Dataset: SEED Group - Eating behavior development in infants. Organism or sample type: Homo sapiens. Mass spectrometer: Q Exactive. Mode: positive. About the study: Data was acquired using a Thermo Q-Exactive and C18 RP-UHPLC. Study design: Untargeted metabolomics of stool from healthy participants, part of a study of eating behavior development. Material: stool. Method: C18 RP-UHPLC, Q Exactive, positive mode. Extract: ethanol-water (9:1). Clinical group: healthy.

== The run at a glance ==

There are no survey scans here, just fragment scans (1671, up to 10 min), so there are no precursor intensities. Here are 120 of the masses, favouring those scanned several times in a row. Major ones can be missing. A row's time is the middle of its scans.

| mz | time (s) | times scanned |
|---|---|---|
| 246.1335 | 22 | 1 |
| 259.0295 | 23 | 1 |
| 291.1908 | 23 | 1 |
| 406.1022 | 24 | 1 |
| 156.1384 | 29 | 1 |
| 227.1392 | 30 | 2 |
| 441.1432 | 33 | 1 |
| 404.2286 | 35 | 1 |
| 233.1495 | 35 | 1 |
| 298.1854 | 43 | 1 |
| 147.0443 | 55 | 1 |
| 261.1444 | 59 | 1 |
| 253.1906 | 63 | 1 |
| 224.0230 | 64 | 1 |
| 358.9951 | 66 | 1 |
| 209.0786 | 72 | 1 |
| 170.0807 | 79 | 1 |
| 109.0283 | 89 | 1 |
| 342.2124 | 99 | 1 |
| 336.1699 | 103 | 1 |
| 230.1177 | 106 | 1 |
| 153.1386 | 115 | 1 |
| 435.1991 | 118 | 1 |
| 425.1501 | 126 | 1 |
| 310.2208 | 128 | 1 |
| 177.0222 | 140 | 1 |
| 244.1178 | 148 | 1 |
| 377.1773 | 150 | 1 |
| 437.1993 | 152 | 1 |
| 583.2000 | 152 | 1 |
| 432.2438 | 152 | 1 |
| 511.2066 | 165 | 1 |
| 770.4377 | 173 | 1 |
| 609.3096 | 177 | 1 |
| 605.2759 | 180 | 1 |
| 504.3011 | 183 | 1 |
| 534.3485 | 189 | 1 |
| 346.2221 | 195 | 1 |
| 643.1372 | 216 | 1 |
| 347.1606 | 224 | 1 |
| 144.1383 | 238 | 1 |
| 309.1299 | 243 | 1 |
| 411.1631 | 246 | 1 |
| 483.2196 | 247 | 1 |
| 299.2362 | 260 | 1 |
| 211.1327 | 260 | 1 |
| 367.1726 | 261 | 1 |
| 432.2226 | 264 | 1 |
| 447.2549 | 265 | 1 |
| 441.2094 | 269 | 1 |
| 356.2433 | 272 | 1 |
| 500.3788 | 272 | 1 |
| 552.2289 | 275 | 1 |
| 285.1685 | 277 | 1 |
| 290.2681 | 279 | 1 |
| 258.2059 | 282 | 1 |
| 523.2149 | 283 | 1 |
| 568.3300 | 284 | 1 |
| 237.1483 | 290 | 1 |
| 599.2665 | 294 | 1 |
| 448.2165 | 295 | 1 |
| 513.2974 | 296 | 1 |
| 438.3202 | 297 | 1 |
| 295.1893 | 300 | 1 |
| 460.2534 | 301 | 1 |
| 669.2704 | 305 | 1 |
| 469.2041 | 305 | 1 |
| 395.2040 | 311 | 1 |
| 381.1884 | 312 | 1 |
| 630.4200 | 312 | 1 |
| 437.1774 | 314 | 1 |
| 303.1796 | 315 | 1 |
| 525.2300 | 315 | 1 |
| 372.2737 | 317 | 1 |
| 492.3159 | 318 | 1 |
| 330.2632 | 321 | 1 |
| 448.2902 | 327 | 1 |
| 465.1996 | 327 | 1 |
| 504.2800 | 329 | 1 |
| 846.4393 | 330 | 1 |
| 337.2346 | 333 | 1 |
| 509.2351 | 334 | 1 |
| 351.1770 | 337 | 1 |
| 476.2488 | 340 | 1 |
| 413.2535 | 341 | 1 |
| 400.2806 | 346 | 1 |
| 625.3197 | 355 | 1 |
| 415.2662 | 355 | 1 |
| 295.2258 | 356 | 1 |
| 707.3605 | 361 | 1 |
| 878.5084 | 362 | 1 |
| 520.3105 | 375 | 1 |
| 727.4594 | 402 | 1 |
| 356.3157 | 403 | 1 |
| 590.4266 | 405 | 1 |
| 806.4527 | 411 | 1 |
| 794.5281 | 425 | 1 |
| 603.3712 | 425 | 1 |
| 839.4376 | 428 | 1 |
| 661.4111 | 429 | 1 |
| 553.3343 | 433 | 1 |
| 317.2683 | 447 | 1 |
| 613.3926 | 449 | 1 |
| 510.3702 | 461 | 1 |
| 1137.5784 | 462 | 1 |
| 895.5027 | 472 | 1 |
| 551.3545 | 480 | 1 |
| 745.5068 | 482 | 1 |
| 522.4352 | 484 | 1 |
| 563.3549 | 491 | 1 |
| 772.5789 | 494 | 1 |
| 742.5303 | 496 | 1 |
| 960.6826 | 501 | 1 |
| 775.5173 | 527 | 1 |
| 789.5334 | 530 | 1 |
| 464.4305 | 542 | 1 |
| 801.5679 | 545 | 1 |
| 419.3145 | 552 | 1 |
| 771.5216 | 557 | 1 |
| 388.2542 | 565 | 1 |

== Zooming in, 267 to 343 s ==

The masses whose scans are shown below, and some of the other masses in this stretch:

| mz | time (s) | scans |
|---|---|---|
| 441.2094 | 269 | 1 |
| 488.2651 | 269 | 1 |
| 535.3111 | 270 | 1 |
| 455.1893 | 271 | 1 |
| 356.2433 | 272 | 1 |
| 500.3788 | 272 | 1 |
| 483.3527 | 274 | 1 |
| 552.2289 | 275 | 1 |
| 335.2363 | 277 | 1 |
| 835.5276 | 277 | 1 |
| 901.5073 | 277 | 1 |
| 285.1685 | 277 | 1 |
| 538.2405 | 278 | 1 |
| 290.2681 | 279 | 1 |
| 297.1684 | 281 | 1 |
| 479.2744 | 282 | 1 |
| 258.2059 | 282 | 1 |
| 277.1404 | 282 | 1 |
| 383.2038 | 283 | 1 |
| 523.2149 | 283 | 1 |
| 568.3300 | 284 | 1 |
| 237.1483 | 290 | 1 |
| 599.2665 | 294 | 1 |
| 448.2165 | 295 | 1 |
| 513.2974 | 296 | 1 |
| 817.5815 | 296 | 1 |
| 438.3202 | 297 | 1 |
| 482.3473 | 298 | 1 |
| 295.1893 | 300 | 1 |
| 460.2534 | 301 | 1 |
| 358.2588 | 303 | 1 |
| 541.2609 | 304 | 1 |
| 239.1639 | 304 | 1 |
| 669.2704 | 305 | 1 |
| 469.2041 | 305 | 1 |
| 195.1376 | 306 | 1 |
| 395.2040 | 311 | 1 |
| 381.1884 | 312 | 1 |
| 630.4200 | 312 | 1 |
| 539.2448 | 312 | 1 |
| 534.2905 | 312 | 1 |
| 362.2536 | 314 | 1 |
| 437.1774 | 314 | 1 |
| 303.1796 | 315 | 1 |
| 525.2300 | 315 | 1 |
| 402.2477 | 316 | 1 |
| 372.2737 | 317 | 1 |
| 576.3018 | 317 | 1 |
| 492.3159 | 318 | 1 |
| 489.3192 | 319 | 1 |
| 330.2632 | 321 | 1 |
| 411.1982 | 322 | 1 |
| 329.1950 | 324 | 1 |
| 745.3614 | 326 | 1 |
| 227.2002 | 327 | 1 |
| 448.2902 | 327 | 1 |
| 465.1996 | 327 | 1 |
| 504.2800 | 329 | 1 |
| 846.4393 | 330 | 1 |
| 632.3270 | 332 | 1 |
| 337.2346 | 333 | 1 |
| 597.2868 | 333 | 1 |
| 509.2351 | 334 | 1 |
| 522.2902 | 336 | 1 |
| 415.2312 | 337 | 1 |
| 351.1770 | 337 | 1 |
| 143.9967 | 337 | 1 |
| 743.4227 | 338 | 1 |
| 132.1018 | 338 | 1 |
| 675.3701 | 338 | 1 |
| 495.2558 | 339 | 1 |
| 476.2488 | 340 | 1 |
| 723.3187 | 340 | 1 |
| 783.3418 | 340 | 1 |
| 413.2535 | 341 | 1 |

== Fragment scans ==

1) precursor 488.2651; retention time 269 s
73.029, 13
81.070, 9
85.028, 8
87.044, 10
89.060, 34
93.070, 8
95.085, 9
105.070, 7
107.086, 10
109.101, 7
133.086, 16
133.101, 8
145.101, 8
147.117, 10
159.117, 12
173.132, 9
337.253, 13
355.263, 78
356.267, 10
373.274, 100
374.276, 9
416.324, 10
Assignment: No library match. Tentative formulas, best first: C27H38NO7+ 0.25. Low-mass fragments fit 173.132 C13H17+, 159.117 C12H15+, 147.117 C11H15+, 145.101 C11H13+, 109.101 C8H13+, 107.086 C8H11+, 105.070 C8H9+, 95.085 C7H11+, 93.070 C7H9+, 89.060 C4H9O2+, 87.044 C4H7O2+, 85.028 C4H5O2+, 81.070 C6H9+, 73.029 C3H5O2+.

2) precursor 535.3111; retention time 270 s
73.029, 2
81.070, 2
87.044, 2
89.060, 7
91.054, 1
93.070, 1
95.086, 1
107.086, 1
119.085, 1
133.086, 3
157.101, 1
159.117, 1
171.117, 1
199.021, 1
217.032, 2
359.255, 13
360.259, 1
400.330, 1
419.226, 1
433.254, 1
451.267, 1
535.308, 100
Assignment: Ion formula probably C24H48NaO11+. Another ion of the same compound would help confirm this. Confidence 0.55.
Peaks: 73.029 = C3H5O2+; 81.070 = C6H9+; 87.044 = C4H7O2+; 89.060 = C4H9O2+; 91.054 = C7H7+; 93.070 = C7H9+; 95.086 = C7H11+; 107.086 = C8H11+; 119.085 = C9H11+; 157.101 = C12H13+; 159.117 = C12H15+; 171.117 = C13H15+; 217.032 = C6H10NaO7+; 419.226 = C18H36NaO9+; 535.308 = C24H48NaO11+ (precursor)

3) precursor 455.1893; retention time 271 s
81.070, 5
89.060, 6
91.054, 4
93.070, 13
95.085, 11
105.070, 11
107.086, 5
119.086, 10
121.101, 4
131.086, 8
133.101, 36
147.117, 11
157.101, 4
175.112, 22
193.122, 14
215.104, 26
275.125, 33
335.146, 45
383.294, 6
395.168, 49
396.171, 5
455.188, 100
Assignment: C20H32NaO10+; most likely C20H32O10 as [M+Na]+. No structure assigned. Confidence 0.78.
Chance of each structure for C20H32O10 [M+Na]+: 5,6,7,8-tetraacetyloxydodecanoic acid, CCCCC(OC(C)=O)C(OC(C)=O)C(OC(C)=O)C(CCCC(=O)O)OC(C)=O (0.20); something else (0.80)
Peaks: 81.070 = C6H9+; 89.060 = C4H9O2+; 91.054 = C7H7+; 93.070 = C7H9+; 95.085 = C7H11+; 105.070 = C8H9+; 107.086 = C8H11+; 119.086 = C9H11+; 121.101 = C9H13+; 131.086 = C10H11+; 147.117 = C11H15+; 157.101 = C12H13+; 175.112 = C12H15O+; 193.122 = C12H17O2+; 215.104 = C12H16NaO2+; 275.125 = C14H20NaO4+; 335.146 = C16H24NaO6+; 395.168 = C18H28NaO8+ (C2H4O2 lost); 455.188 = C20H32NaO10+ (precursor)

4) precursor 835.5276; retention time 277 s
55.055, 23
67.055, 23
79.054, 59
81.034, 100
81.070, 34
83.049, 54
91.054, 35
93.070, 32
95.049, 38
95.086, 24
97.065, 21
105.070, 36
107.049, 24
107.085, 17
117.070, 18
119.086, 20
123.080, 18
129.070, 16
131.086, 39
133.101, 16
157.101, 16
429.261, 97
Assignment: Ion formula probably C48H76NaO10+. Confidence 0.63.
Peaks: 55.055 = C4H7+; 67.055 = C5H7+; 79.054 = C6H7+; 81.034 = C5H5O+; 81.070 = C6H9+; 83.049 = C5H7O+; 91.054 = C7H7+; 93.070 = C7H9+; 95.049 = C6H7O+; 95.086 = C7H11+; 97.065 = C6H9O+; 105.070 = C8H9+; 107.049 = C7H7O+; 107.085 = C8H11+; 117.070 = C9H9+; 119.086 = C9H11+; 123.080 = C8H11O+; 129.070 = C10H9+; 131.086 = C10H11+; 157.101 = C12H13+; 429.261 = C24H38NaO5+

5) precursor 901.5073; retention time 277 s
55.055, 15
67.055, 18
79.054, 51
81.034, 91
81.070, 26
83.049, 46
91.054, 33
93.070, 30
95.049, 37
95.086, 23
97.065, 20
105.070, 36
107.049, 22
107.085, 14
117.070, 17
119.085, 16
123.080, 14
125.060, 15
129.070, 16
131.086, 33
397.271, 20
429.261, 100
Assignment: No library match. Formula: undetermined. Low-mass fragments fit 131.086 C10H11+, 129.070 C10H9+, 125.060 C7H9O2+, 119.085 C9H11+, 117.070 C9H9+, 107.085 C8H11+, 107.049 C7H7O+, 105.070 C8H9+, 97.065 C6H9O+, 95.086 C7H11+, 95.049 C6H7O+, 93.070 C7H9+, 91.054 C7H7+, 83.049 C5H7O+, 81.070 C6H9+, 81.034 C5H5O+, 79.054 C6H7+, 67.055 C5H7+, 55.055 C4H7+.

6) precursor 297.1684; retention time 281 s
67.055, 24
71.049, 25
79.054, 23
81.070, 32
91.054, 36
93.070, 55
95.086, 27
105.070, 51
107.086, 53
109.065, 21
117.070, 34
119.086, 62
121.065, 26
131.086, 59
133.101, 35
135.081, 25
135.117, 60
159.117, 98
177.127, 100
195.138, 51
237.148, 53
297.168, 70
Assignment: Precursor ion composition C16H25O5+; no structure assigned.
Peaks: 67.055 = C5H7+; 71.049 = C4H7O+; 79.054 = C6H7+; 81.070 = C6H9+; 91.054 = C7H7+; 93.070 = C7H9+; 95.086 = C7H11+; 105.070 = C8H9+; 107.086 = C8H11+; 109.065 = C7H9O+; 117.070 = C9H9+; 119.086 = C9H11+; 121.065 = C8H9O+; 131.086 = C10H11+; 135.081 = C9H11O+; 135.117 = C10H15+; 159.117 = C12H15+; 177.127 = C12H17O+; 195.138 = C12H19O2+; 237.148 = C14H21O3+ (C2H4O2 lost); 297.168 = C16H25O5+ (precursor)

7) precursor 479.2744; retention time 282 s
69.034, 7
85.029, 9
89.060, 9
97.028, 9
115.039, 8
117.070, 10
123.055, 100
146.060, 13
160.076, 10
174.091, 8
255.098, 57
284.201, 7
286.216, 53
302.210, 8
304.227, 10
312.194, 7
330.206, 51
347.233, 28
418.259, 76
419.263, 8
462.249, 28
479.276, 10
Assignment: The ion is C25H39N2O7+. Confidence 0.92.
Peaks: 69.034 = C4H5O+; 85.029 = C4H5O2+; 97.028 = C5H5O2+; 115.039 = C5H7O3+; 117.070 = C9H9+; 123.055 = C6H7N2O+; 146.060 = C9H8NO+; 160.076 = C10H10NO+; 174.091 = C11H12NO+; 255.098 = C11H15N2O5+; 284.201 = C19H26NO+; 286.216 = C19H28NO+; 302.210 = C19H28NO2+; 304.227 = C19H30NO2+; 330.206 = C20H28NO3+; 347.233 = C20H31N2O3+; 418.259 = C24H36NO5+ (CH3NO2 lost); 462.249 = C25H36NO7+ (NH3 lost); 479.276 = C25H39N2O7+ (precursor)

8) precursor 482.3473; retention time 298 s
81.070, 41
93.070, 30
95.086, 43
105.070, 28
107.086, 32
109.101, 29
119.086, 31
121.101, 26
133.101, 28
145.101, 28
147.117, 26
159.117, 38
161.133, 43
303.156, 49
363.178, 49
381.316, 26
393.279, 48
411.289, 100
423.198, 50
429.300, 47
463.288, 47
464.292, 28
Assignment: C27H48NO6+; most likely C27H44O6 as [M+NH4]+. No structure assigned. Confidence 0.98. Likely class: Steroids and steroid derivatives.
Peaks: 81.070 = C6H9+; 93.070 = C7H9+; 95.086 = C7H11+; 105.070 = C8H9+; 107.086 = C8H11+; 109.101 = C8H13+; 119.086 = C9H11+; 121.101 = C9H13+; 145.101 = C11H13+; 147.117 = C11H15+; 159.117 = C12H15+; 161.133 = C12H17+; 393.279 = C27H37O2+; 411.289 = C27H39O3+; 429.300 = C27H41O4+ (2 H2O + NH3 lost)

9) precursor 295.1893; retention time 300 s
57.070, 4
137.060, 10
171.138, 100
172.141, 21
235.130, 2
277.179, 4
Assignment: C17H27O4+; most likely C17H26O4 as [M+H]+. No structure assigned. Confidence 0.83.
Peaks: 57.070 = C4H9+; 137.060 = C8H9O2+; 171.138 = C10H19O2+

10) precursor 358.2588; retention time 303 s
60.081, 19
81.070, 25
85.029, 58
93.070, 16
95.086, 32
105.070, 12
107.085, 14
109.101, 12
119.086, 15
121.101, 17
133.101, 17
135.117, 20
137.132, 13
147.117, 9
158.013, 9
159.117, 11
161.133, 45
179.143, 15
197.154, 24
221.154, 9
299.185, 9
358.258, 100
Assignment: Level 3: CAR 12:1;O | C19H35NO5 | [M+H]+. Only the carbons, unsaturation and extra oxygens of the chain are known.
Peaks: 60.081 = C3H10N+; 81.070 = C6H9+; 85.029 = C4H5O2+; 93.070 = C7H9+; 95.086 = C7H11+; 105.070 = C8H9+; 107.085 = C8H11+; 109.101 = C8H13+; 119.086 = C9H11+; 121.101 = C9H13+; 135.117 = C10H15+; 137.132 = C10H17+; 147.117 = C11H15+; 159.117 = C12H15+; 161.133 = C12H17+; 179.143 = C12H19O+; 197.154 = C12H21O2+; 299.185 = C16H27O5+ (C3H9N lost); 358.258 = C19H36NO5+ (precursor)

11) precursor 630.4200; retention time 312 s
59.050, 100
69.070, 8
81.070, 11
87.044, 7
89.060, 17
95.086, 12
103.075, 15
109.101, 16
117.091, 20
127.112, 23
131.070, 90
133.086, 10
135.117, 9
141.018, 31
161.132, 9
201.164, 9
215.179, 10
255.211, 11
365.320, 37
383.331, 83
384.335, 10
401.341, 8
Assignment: The ion is C33H60NO10+. Another ion of the same compound would help confirm this. Confidence 0.92.
Peaks: 59.050 = C3H7O+; 69.070 = C5H9+; 81.070 = C6H9+; 87.044 = C4H7O2+; 89.060 = C4H9O2+; 95.086 = C7H11+; 103.075 = C5H11O2+; 109.101 = C8H13+; 117.091 = C6H13O2+; 127.112 = C8H15O+; 131.070 = C6H11O3+; 135.117 = C10H15+; 141.018 = C6H5O4+; 161.132 = C12H17+; 201.164 = C15H21+; 215.179 = C16H23+; 255.211 = C19H27+; 401.341 = C27H45O2+

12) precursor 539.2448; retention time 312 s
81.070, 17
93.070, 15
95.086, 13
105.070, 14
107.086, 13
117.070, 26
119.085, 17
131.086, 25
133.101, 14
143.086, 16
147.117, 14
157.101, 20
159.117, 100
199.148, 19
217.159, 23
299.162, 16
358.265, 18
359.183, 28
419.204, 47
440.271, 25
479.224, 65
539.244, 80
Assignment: C25H40NaO11+; most likely C25H40O11 as [M+Na]+. No structure assigned. Another ion of the same compound would help confirm this. Confidence 0.92.
Peaks: 81.070 = C6H9+; 93.070 = C7H9+; 95.086 = C7H11+; 105.070 = C8H9+; 107.086 = C8H11+; 117.070 = C9H9+; 119.085 = C9H11+; 131.086 = C10H11+; 143.086 = C11H11+; 147.117 = C11H15+; 157.101 = C12H13+; 159.117 = C12H15+; 199.148 = C15H19+; 217.159 = C15H21O+; 299.162 = C17H24NaO3+; 359.183 = C19H28NaO5+; 419.204 = C21H32NaO7+; 479.224 = C23H36NaO9+ (C2H4O2 lost); 539.244 = C25H40NaO11+ (precursor)

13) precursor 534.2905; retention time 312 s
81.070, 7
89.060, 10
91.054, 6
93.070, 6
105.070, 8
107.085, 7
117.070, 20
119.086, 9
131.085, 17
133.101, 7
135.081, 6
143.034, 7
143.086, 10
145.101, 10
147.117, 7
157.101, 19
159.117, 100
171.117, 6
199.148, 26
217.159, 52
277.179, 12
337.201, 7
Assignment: Comes out with scan 12, and the two masses fit one molecule, C25H40O11, as [M+Na]+ there and [M+NH4]+ here. The ion is then C25H44NO11+.
Peaks: 81.070 = C6H9+; 89.060 = C4H9O2+; 91.054 = C7H7+; 93.070 = C7H9+; 105.070 = C8H9+; 107.085 = C8H11+; 117.070 = C9H9+; 119.086 = C9H11+; 131.085 = C10H11+; 135.081 = C9H11O+; 143.034 = C6H7O4+; 143.086 = C11H11+; 145.101 = C11H13+; 147.117 = C11H15+; 157.101 = C12H13+; 159.117 = C12H15+; 171.117 = C13H15+; 199.148 = C15H19+; 217.159 = C15H21O+; 277.179 = C17H25O3+; 337.201 = C19H29O5+

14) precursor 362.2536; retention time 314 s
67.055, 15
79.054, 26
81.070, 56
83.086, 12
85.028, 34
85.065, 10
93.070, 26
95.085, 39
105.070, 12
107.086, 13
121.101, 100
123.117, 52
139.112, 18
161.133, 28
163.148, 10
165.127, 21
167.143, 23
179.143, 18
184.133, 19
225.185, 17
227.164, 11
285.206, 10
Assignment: Ion formula probably C18H36NO6+. Confidence 0.59.
Peaks: 67.055 = C5H7+; 79.054 = C6H7+; 81.070 = C6H9+; 83.086 = C6H11+; 85.028 = C4H5O2+; 85.065 = C5H9O+; 93.070 = C7H9+; 95.085 = C7H11+; 105.070 = C8H9+; 107.086 = C8H11+; 121.101 = C9H13+; 123.117 = C9H15+; 139.112 = C9H15O+; 161.133 = C12H17+; 163.148 = C12H19+; 165.127 = C11H17O+; 167.143 = C11H19O+; 179.143 = C12H19O+; 184.133 = C10H18NO2+; 225.185 = C14H25O2+; 227.164 = C13H23O3+; 285.206 = C16H29O4+ (C2H7NO2 lost)

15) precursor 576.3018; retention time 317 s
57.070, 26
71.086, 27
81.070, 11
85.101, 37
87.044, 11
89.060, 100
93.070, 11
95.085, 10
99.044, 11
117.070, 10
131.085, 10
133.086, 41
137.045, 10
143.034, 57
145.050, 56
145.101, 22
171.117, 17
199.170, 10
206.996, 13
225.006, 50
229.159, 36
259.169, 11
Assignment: C24H50NO12S+; most likely C24H46O12S as [M+NH4]+. No structure assigned. Confidence 0.89.
Peaks: 57.070 = C4H9+; 71.086 = C5H11+; 81.070 = C6H9+; 85.101 = C6H13+; 87.044 = C4H7O2+; 89.060 = C4H9O2+; 93.070 = C7H9+; 95.085 = C7H11+; 99.044 = C5H7O2+; 117.070 = C9H9+; 131.085 = C10H11+; 137.045 = C4H9O5+; 143.034 = C6H7O4+; 145.050 = C6H9O4+; 145.101 = C11H13+; 171.117 = C13H15+; 199.170 = C12H23O2+; 206.996 = C6H7O6S+; 225.006 = C6H9O7S+; 229.159 = C16H21O+; 259.169 = C17H23O2+

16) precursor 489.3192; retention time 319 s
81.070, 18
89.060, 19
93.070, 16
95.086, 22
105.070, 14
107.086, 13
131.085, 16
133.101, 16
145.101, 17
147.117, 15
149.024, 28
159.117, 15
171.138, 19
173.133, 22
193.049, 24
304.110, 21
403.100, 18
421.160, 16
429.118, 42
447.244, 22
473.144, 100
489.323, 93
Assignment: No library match. Formula: undetermined. Low-mass fragments fit 173.133 C13H17+, 159.117 C12H15+, 147.117 C11H15+, 145.101 C11H13+, 131.085 C10H11+, 107.086 C8H11+, 105.070 C8H9+, 95.086 C7H11+, 93.070 C7H9+, 89.060 C4H9O2+, 81.070 C6H9+.

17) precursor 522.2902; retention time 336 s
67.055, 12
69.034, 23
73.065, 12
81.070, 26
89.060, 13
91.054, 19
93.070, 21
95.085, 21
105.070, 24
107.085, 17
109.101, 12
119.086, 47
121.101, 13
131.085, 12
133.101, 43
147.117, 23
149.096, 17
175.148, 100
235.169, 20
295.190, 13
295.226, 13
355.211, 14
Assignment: C24H44NO11+; most likely C24H40O11 as [M+NH4]+. No structure assigned. Confidence 0.74.
Peaks: 67.055 = C5H7+; 69.034 = C4H5O+; 73.065 = C4H9O+; 81.070 = C6H9+; 89.060 = C4H9O2+; 91.054 = C7H7+; 93.070 = C7H9+; 95.085 = C7H11+; 105.070 = C8H9+; 107.085 = C8H11+; 109.101 = C8H13+; 119.086 = C9H11+; 121.101 = C9H13+; 131.085 = C10H11+; 147.117 = C11H15+; 149.096 = C10H13O+; 175.148 = C13H19+; 235.169 = C15H23O2+; 295.190 = C17H27O4+; 295.226 = C18H31O3+; 355.211 = C19H31O6+

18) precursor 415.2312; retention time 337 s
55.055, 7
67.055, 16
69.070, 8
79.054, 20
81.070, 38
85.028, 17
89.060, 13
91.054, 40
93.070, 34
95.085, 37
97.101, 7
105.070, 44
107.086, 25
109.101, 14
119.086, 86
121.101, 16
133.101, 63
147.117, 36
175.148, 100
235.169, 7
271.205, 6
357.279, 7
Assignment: C21H35O8+; most likely C21H34O8 as [M+H]+. No structure assigned. Confidence 0.86.
Chance of each structure for C21H34O8 [M+H]+: CC(=O)OC(C)C=CC1=C(C)CC(OC2OC(CO)C(O)C(O)C2O)CC1(C)C (in silico) (0.11); something else (0.89)
Peaks: 55.055 = C4H7+; 67.055 = C5H7+; 69.070 = C5H9+; 79.054 = C6H7+; 81.070 = C6H9+; 85.028 = C4H5O2+; 89.060 = C4H9O2+; 91.054 = C7H7+; 93.070 = C7H9+; 95.085 = C7H11+; 97.101 = C7H13+; 105.070 = C8H9+; 107.086 = C8H11+; 109.101 = C8H13+; 119.086 = C9H11+; 121.101 = C9H13+; 147.117 = C11H15+; 175.148 = C13H19+; 235.169 = C15H23O2+; 271.205 = C19H27O+

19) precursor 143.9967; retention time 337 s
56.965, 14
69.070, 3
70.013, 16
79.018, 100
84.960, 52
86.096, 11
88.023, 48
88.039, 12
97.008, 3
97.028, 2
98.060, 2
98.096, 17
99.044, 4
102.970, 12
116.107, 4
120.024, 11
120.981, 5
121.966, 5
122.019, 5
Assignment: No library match. Formula: undetermined. Low-mass fragments fit 79.018 C5H3O+.

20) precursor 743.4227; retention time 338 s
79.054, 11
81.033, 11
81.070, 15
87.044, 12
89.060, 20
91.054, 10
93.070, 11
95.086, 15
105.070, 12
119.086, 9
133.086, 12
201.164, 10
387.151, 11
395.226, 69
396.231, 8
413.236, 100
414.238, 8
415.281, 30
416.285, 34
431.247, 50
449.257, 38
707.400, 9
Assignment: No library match. Tentative formulas, best first: C37H64N2O11P+ 0.19. Low-mass fragments fit 119.086 C9H11+, 105.070 C8H9+, 95.086 C7H11+, 93.070 C7H9+, 91.054 C7H7+, 89.060 C4H9O2+, 87.044 C4H7O2+, 81.070 C6H9+, 81.033 C5H5O+, 79.054 C6H7+.

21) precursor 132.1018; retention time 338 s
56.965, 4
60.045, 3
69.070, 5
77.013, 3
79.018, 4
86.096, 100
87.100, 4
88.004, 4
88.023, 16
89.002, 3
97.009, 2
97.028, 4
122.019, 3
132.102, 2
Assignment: [M+H]+ of C6H13NO2; a weak lead is Leucine, CC(C)CC(N)C(=O)O or something close to it. Confidence 0.50. Likely class: Carboxylic acids and derivatives.
Peaks: 69.070 = C5H9+ (CH5NO2 lost); 86.096 = C5H12N+ (CH2O2 lost); 132.102 = C6H14NO2+ (precursor)

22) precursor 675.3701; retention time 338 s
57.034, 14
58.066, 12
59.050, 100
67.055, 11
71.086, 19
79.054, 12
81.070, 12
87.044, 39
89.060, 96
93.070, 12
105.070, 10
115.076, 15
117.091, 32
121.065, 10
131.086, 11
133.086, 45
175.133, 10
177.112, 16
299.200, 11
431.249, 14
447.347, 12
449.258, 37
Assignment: Ion formula probably C33H51N6O9+. The call may need more than this one scan. Confidence 0.63.
Peaks: 57.034 = C3H5O+; 58.066 = C3H8N+; 59.050 = C3H7O+; 67.055 = C5H7+; 71.086 = C5H11+; 79.054 = C6H7+; 81.070 = C6H9+; 87.044 = C4H7O2+; 93.070 = C7H9+; 105.070 = C8H9+; 115.076 = C6H11O2+; 117.091 = C6H13O2+; 121.065 = C8H9O+; 131.086 = C10H11+; 175.133 = C9H19O3+; 299.200 = C20H27O2+; 431.249 = C19H35N4O7+; 449.258 = C31H33N2O+

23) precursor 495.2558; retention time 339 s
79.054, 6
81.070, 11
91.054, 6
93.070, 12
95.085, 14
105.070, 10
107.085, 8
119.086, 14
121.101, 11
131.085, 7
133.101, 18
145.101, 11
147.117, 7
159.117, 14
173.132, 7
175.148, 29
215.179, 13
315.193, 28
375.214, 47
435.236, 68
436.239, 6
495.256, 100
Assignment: C24H40NaO9+; most likely C24H40O9 as [M+Na]+. No structure assigned. Confidence 0.79.
Peaks: 79.054 = C6H7+; 81.070 = C6H9+; 91.054 = C7H7+; 93.070 = C7H9+; 95.085 = C7H11+; 105.070 = C8H9+; 107.085 = C8H11+; 119.086 = C9H11+; 121.101 = C9H13+; 131.085 = C10H11+; 145.101 = C11H13+; 147.117 = C11H15+; 159.117 = C12H15+; 173.132 = C13H17+; 175.148 = C13H19+; 215.179 = C16H23+; 315.193 = C18H28NaO3+; 375.214 = C20H32NaO5+; 435.236 = C22H36NaO7+ (C2H4O2 lost); 495.256 = C24H40NaO9+ (precursor)

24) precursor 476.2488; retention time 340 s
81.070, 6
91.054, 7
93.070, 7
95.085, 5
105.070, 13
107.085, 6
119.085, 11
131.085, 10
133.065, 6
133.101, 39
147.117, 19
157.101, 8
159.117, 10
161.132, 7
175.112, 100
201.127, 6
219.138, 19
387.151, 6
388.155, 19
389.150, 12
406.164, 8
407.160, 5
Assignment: Ion formula probably C22H38NO10+. Another ion of the same compound would help confirm this. Confidence 0.72.
Peaks: 81.070 = C6H9+; 91.054 = C7H7+; 93.070 = C7H9+; 95.085 = C7H11+; 105.070 = C8H9+; 107.085 = C8H11+; 119.085 = C9H11+; 131.085 = C10H11+; 133.065 = C9H9O+; 147.117 = C11H15+; 157.101 = C12H13+; 159.117 = C12H15+; 161.132 = C12H17+; 175.112 = C12H15O+; 201.127 = C14H17O+; 219.138 = C14H19O2+

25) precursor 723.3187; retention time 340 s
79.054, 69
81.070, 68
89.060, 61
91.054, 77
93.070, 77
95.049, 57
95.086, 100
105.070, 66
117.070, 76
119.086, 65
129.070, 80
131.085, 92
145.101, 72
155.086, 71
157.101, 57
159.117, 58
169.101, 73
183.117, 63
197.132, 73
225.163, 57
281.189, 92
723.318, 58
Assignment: C34H52NaO15+; most likely C34H52O15 as [M+Na]+. No structure assigned. Another ion of the same compound would help confirm this. Confidence 0.89.
Peaks: 79.054 = C6H7+; 81.070 = C6H9+; 89.060 = C4H9O2+; 91.054 = C7H7+; 93.070 = C7H9+; 95.049 = C6H7O+; 95.086 = C7H11+; 105.070 = C8H9+; 117.070 = C9H9+; 119.086 = C9H11+; 129.070 = C10H9+; 131.085 = C10H11+; 145.101 = C11H13+; 155.086 = C12H11+; 157.101 = C12H13+; 159.117 = C12H15+; 169.101 = C13H13+; 183.117 = C14H15+; 197.132 = C15H17+; 225.163 = C17H21+; 281.189 = C20H25O+; 723.318 = C34H52NaO15+ (precursor)

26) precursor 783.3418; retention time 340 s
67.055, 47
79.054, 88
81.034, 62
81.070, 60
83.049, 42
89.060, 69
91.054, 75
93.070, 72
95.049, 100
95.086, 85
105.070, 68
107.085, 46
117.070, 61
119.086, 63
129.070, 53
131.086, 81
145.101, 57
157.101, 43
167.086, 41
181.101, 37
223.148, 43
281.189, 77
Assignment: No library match. Formula: undetermined. Low-mass fragments fit 157.101 C12H13+, 145.101 C11H13+, 131.086 C10H11+, 129.070 C10H9+, 119.086 C9H11+, 117.070 C9H9+, 107.085 C8H11+, 105.070 C8H9+, 95.086 C7H11+, 95.049 C6H7O+, 93.070 C7H9+, 91.054 C7H7+, 89.060 C4H9O2+, 83.049 C5H7O+, 81.070 C6H9+, 81.034 C5H5O+, 79.054 C6H7+, 67.055 C5H7+.

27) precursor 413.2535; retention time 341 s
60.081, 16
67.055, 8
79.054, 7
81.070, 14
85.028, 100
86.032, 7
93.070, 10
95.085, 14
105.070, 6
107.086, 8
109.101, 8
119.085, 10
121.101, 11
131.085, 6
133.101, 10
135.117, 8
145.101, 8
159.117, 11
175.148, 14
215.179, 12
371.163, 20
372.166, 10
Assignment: C22H37O7+; most likely C22H36O7 as [M+H]+. No structure assigned. This scan alone may not settle the call. Confidence 0.79.
Peaks: 67.055 = C5H7+; 79.054 = C6H7+; 81.070 = C6H9+; 85.028 = C4H5O2+; 93.070 = C7H9+; 95.085 = C7H11+; 105.070 = C8H9+; 107.086 = C8H11+; 109.101 = C8H13+; 119.085 = C9H11+; 121.101 = C9H13+; 131.085 = C10H11+; 135.117 = C10H15+; 145.101 = C11H13+; 159.117 = C12H15+; 175.148 = C13H19+; 215.179 = C16H23+

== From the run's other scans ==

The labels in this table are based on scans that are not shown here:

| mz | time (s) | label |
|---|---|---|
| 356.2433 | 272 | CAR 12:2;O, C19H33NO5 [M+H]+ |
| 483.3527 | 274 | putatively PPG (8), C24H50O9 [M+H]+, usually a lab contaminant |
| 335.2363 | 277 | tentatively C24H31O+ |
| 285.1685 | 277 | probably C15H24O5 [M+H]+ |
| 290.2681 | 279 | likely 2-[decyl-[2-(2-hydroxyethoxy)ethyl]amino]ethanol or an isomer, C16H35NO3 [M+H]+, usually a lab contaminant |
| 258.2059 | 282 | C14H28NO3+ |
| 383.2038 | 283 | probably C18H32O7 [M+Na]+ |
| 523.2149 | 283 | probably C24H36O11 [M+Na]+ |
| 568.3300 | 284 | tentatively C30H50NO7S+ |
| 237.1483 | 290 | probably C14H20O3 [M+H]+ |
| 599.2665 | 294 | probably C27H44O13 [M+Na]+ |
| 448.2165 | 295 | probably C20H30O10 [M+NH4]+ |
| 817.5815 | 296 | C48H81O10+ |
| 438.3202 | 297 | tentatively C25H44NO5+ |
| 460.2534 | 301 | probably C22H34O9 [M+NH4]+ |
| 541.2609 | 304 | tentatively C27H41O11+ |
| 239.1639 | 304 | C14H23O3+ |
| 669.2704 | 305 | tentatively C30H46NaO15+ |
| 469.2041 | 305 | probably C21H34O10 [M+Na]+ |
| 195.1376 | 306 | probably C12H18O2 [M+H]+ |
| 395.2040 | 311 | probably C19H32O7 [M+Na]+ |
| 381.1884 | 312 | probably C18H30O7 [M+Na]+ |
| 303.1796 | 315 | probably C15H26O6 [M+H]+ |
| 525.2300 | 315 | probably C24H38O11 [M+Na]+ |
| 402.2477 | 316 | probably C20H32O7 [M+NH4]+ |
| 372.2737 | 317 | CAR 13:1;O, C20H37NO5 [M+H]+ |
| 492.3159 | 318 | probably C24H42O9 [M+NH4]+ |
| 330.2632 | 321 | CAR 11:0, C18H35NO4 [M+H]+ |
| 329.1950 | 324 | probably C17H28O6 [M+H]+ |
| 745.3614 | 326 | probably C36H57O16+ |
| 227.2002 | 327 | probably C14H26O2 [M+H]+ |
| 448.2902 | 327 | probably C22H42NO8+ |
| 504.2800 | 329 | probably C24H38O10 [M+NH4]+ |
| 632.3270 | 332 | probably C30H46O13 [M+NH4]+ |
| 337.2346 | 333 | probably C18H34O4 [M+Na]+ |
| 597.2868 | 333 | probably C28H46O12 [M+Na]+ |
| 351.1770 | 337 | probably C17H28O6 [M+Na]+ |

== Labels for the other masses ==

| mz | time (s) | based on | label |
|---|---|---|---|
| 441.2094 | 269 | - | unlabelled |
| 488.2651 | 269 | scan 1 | unlabelled |
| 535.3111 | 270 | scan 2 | tentatively C24H48NaO11+ |
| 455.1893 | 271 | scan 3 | probably C20H32O10 [M+Na]+ |
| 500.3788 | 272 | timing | probably [M+NH4]+ of the molecule that gives 483.3527 (putatively PPG (8)), usually a lab contaminant |
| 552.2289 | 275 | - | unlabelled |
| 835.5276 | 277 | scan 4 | tentatively C48H76NaO10+ |
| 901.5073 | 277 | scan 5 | unlabelled |
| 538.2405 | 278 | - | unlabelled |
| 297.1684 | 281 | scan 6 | C16H25O5+ |
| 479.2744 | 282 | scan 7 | C25H39N2O7+ |
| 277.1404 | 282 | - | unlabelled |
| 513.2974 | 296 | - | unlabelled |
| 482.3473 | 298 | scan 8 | probably C27H44O6 [M+NH4]+ |
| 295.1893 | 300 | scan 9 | probably C17H26O4 [M+H]+ |
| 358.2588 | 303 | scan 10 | CAR 12:1;O, C19H35NO5 [M+H]+ |
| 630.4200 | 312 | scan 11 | probably C33H60NO10+ |
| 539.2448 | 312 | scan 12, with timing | probably [M+Na]+ of the molecule that gives 534.2905 (C25H40O11) |
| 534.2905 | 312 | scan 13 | probably C25H40O11 [M+NH4]+ |
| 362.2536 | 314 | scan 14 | tentatively C18H36NO6+ |
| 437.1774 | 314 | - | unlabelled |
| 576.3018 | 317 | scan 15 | probably C24H46O12S [M+NH4]+ |
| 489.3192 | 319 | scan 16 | unlabelled |
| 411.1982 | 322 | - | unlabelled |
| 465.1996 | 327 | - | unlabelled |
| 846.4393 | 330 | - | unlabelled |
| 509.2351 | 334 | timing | probably [M+Na]+ of the molecule that gives 504.2800 (C24H38O10) |
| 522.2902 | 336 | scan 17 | probably C24H40O11 [M+NH4]+ |
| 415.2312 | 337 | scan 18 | probably C21H34O8 [M+H]+ |
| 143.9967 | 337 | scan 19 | unlabelled |
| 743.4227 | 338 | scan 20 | unlabelled |
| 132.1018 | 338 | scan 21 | tentatively Leucine or an isomer, C6H13NO2 [M+H]+ |
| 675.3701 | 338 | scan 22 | tentatively C33H51N6O9+ |
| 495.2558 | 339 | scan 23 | probably C24H40O9 [M+Na]+ |
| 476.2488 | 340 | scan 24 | tentatively C22H38NO10+ |
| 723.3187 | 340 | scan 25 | probably C34H52O15 [M+Na]+ |
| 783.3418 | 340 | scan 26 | unlabelled |
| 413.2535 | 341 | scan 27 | probably C22H36O7 [M+H]+ |

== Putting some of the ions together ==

- At 274 s, 2 masses probably come from one molecule, putatively PPG (8) (C24H50O9), usually a lab contaminant: 483.3527 [M+H]+ and 500.3788 [M+NH4]+.
- At 312 s, 2 masses probably come from one molecule, C25H40O11: 534.2905 [M+NH4]+ and 539.2448 [M+Na]+.
- At 329 s, 2 masses probably come from one molecule, C24H38O10: 504.2800 [M+NH4]+ and 509.2351 [M+Na]+.